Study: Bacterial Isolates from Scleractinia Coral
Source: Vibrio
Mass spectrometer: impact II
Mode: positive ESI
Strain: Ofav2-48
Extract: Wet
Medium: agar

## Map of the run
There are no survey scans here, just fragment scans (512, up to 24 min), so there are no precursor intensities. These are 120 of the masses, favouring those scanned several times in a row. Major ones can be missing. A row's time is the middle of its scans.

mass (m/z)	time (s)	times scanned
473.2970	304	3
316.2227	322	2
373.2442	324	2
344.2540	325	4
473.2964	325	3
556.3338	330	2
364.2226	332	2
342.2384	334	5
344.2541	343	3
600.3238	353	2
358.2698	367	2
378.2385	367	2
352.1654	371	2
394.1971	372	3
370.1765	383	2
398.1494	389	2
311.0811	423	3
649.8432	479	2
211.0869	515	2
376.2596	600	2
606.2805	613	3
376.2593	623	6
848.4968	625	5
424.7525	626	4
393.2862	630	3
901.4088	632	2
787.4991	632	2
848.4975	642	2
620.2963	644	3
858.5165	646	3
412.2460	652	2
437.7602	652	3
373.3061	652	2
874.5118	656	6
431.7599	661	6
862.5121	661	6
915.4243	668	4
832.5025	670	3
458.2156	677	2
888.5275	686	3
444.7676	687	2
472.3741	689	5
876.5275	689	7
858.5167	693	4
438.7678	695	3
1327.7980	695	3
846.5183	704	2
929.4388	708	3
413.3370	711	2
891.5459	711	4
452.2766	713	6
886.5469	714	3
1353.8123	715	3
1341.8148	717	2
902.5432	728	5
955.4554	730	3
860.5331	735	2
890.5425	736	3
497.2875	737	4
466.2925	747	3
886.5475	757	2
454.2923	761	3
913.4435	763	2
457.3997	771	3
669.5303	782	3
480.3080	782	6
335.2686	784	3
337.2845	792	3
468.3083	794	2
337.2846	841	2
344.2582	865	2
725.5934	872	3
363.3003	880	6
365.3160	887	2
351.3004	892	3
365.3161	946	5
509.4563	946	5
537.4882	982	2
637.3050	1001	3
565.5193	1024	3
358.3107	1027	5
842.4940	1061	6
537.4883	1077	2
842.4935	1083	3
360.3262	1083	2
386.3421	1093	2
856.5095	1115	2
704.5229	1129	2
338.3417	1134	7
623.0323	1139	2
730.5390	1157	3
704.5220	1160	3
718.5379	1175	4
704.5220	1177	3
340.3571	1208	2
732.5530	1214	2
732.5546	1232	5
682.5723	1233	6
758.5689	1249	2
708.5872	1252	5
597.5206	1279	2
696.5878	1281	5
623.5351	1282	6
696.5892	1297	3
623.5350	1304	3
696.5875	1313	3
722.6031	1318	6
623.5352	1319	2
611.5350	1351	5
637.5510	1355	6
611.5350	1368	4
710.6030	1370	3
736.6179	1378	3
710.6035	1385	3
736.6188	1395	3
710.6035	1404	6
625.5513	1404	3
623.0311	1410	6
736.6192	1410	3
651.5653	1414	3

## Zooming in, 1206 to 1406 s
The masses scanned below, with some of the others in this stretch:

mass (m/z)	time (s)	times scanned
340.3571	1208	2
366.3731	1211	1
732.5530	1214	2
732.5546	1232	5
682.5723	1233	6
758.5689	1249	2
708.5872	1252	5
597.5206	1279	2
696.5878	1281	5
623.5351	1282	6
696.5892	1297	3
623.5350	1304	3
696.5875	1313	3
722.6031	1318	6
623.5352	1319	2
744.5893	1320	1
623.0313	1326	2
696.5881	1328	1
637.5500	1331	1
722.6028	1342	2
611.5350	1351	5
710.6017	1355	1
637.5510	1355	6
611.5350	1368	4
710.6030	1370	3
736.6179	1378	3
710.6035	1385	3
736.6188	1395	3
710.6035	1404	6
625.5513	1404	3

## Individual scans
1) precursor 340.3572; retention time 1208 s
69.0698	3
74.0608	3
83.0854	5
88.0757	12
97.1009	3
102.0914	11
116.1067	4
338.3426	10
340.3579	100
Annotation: Tentatively Docosanamide, CCCCCCCCCCCCCCCCCCCCCC(N)=O or a related isomer (C22H45NO, [M+H]+). (p = 0.67).
Peaks:
340.3579 = precursor
116.1067 = C6H14NO+
102.0914 = C5H12NO+
97.1009 = C7H13+
88.0757 = C4H10NO+
83.0854 = C6H11+
74.0608 = C3H8NO+
69.0698 = C5H9+

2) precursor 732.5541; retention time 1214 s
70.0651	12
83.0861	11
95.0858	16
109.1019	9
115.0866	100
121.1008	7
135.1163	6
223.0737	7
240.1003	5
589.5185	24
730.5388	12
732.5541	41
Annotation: Ion formula C40H79NO8P+; adduct and structure open. This scan alone may not settle the call.

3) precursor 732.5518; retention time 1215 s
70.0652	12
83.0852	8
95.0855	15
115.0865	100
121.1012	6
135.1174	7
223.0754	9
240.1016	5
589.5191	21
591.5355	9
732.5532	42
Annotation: Best ion formula, uncertain: C40H79NO8P+. This scan alone may not settle the call. Some main peaks are unassigned, so the spectrum may be mixed.

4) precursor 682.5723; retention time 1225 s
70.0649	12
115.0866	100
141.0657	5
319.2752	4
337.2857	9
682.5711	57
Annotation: Fragments with one fitting formula: 141.0657 C6H9N2O2+, 115.0866 C5H11N2O+, 70.0649 C4H8N+.

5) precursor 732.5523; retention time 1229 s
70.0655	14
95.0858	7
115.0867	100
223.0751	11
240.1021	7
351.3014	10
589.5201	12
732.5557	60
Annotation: Best ion formula, uncertain: C40H79NO8P+. This scan alone may not settle the call.

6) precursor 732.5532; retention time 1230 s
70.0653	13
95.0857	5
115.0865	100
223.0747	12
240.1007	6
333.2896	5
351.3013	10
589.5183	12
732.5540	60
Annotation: Best ion formula, uncertain: C40H79NO8P+. This scan alone may not settle the call.

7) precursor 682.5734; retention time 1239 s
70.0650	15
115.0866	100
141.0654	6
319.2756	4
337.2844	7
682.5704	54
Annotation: Fragments with one fitting formula: 141.0654 C6H9N2O2+, 115.0866 C5H11N2O+, 70.0650 C4H8N+. Commonly read as 70.0650 (proline immonium), though other structures fit.

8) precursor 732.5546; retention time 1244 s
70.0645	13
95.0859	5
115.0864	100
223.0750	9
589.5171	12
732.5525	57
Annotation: Best ion formula, uncertain: C40H79NO8P+. This scan alone may not settle the call. Some main peaks are unassigned, so the spectrum may be mixed.

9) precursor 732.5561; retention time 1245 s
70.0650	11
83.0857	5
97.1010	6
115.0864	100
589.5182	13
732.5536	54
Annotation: Best ion formula, uncertain: C40H79NO8P+. This scan alone may not settle the call. Some main peaks are unassigned, so the spectrum may be mixed.

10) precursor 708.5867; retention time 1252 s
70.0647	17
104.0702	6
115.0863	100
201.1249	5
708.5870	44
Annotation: Fragments with one fitting formula: 115.0863 C5H11N2O+, 104.0702 C4H10NO2+, 70.0647 C4H8N+. Commonly read as 70.0647 (proline immonium), though other structures fit.

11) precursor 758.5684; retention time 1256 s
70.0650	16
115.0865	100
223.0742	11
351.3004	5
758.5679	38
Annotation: Ion formula C42H81NO8P+; adduct and structure open. This scan alone may not settle the call. Some main peaks are unassigned, so the spectrum may be mixed.

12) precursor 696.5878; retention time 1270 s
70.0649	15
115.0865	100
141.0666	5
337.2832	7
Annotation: Best ion formula, uncertain: C40H78N3O6+. (p = 0.64).
Peaks:
337.2832 = C20H37N2O2+
141.0666 = C6H9N2O2+
115.0865 = C5H11N2O+
70.0649 = C4H8N+

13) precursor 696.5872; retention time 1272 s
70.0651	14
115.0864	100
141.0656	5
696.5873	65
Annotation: Best ion formula, uncertain: C40H78N3O6+. (p = 0.64).
Peaks:
696.5873 = precursor
141.0656 = C6H9N2O2+
115.0864 = C5H11N2O+
70.0651 = C4H8N+

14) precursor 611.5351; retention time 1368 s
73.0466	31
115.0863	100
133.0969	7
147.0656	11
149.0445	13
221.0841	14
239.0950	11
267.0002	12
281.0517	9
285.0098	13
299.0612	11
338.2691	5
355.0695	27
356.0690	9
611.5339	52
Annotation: Ion C36H71N2O5+, likely [M+H]+ of C36H70N2O5; structure open. (p = 0.93). Likely class: Carboxylic acids and derivatives. This scan alone may not settle the call.
Ranked candidates for C36H70N2O5 [M+H]+:
CCCCCCCCCCCCCCCC(=O)OC(CCCCCCC)CCCCCCC(=O)NC(CCCN)C(=O)O 0.08
CCCCCCCCCCCCCCCC(=O)OC(CCCCCCCCCCCC)CC(=O)NC(CCCN)C(=O)O (in silico) 0.06
none of these 0.86
Peaks:
611.5339 = precursor
338.2691 = C20H36NO3+
149.0445 = C5H9O5+
147.0656 = C6H11O4+
133.0969 = C5H13N2O2+
115.0863 = C5H11N2O+

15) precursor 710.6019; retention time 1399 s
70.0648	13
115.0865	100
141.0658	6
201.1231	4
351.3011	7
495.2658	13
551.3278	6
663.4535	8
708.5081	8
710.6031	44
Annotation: Best ion formula, uncertain: C41H80N3O6+. (p = 0.60).
Peaks:
710.6031 = precursor
351.3011 = C21H39N2O2+
201.1231 = C9H17N2O3+
141.0658 = C6H9N2O2+
115.0865 = C5H11N2O+
70.0648 = C4H8N+

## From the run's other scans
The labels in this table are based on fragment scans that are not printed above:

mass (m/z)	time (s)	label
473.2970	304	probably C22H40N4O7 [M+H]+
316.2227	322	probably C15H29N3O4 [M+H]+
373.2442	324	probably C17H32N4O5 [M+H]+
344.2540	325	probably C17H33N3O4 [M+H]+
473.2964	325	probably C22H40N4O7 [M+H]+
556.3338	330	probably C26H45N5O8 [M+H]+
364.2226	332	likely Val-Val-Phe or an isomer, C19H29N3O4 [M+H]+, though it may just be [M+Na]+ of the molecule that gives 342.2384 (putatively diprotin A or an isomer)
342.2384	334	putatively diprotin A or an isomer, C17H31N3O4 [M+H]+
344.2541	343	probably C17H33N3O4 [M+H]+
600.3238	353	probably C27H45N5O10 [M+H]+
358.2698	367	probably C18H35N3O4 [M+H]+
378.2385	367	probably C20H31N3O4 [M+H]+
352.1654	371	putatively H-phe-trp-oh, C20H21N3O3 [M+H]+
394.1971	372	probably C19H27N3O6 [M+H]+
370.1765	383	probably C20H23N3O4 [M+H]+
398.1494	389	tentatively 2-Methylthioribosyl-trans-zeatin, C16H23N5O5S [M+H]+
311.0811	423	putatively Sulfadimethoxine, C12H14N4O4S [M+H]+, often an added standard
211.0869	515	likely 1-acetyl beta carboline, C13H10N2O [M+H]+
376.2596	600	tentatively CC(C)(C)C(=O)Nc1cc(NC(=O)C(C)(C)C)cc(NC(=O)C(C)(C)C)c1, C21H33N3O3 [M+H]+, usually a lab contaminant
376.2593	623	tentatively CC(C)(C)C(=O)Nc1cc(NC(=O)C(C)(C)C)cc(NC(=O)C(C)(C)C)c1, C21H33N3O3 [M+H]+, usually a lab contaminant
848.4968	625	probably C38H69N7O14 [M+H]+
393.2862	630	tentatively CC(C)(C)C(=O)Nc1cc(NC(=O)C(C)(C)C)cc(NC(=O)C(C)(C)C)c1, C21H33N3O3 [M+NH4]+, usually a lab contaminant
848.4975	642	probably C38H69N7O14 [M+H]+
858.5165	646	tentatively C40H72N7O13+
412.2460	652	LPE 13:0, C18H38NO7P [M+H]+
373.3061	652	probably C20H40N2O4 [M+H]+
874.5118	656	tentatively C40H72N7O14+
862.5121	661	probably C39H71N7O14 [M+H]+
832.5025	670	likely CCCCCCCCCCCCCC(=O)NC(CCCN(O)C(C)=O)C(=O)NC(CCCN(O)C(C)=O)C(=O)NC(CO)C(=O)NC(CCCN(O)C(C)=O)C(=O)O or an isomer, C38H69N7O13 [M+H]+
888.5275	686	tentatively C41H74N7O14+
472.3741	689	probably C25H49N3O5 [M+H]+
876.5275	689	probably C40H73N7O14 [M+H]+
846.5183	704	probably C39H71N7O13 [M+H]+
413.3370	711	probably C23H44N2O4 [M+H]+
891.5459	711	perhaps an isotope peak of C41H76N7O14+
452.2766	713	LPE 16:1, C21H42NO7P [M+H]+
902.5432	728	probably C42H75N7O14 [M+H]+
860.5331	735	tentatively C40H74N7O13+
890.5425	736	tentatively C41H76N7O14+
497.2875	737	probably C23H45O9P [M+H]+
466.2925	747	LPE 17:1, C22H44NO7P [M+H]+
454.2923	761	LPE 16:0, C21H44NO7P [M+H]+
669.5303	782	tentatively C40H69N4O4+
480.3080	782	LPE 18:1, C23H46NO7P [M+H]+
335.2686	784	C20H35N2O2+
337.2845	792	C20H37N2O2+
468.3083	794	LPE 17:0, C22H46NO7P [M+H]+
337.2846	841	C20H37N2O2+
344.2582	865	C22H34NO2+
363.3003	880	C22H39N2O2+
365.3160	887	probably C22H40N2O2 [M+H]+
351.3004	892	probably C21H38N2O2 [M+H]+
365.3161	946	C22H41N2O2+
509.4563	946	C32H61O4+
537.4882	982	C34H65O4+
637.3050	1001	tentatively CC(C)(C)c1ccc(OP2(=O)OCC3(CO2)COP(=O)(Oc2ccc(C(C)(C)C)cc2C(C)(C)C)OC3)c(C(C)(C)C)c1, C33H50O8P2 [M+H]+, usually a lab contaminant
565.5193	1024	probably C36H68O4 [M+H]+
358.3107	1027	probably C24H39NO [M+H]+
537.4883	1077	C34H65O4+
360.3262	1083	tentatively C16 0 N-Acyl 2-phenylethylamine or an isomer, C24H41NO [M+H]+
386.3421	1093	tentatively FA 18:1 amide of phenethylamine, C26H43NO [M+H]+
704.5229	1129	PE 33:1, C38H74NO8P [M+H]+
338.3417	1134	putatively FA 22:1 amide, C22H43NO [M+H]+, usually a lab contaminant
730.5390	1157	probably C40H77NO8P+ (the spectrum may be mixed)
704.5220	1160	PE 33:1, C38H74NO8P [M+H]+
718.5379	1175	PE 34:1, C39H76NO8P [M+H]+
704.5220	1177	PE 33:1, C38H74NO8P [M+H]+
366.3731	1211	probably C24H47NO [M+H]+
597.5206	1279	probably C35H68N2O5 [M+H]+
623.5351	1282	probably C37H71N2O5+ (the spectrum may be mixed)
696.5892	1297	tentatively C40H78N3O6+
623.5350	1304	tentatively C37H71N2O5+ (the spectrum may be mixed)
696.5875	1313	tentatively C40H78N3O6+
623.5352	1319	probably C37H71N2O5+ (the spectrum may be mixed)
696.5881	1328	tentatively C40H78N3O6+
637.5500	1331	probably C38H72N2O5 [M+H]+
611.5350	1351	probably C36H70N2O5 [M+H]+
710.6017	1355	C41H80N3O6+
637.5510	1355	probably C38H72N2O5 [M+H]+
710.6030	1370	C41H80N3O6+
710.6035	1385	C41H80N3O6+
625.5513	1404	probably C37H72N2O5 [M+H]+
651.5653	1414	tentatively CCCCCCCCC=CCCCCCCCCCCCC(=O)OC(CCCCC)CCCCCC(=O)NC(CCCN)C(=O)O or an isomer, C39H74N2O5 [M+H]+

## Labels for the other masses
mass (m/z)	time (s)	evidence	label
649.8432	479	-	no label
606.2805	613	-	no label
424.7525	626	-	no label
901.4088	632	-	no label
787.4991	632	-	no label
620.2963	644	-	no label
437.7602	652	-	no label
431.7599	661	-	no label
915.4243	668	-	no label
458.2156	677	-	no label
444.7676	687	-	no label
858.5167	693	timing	probably [M+H-H2O]+ of the molecule that gives 876.5275 (C40H73N7O14)
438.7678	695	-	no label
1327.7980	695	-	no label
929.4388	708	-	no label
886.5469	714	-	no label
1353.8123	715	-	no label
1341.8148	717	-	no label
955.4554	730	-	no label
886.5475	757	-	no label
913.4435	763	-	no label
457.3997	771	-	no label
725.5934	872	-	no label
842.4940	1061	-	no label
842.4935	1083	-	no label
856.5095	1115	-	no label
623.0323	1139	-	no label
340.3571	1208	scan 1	tentatively Docosanamide or an isomer, C22H45NO [M+H]+, usually a lab contaminant
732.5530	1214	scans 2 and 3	probably C40H79NO8P+
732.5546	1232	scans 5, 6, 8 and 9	tentatively C40H79NO8P+
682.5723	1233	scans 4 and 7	no label
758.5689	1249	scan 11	probably C42H81NO8P+ (the spectrum may be mixed)
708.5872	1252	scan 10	no label
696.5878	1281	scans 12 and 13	tentatively C40H78N3O6+
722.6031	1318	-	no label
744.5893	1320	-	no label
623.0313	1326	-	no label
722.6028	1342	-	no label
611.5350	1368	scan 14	probably C36H70N2O5 [M+H]+
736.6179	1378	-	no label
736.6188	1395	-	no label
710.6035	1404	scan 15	tentatively C41H80N3O6+
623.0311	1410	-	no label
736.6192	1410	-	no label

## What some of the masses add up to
- At 689 s, 2 masses probably come from one molecule, C40H73N7O14: 876.5275 [M+H]+ and 858.5167 [M+H-H2O]+.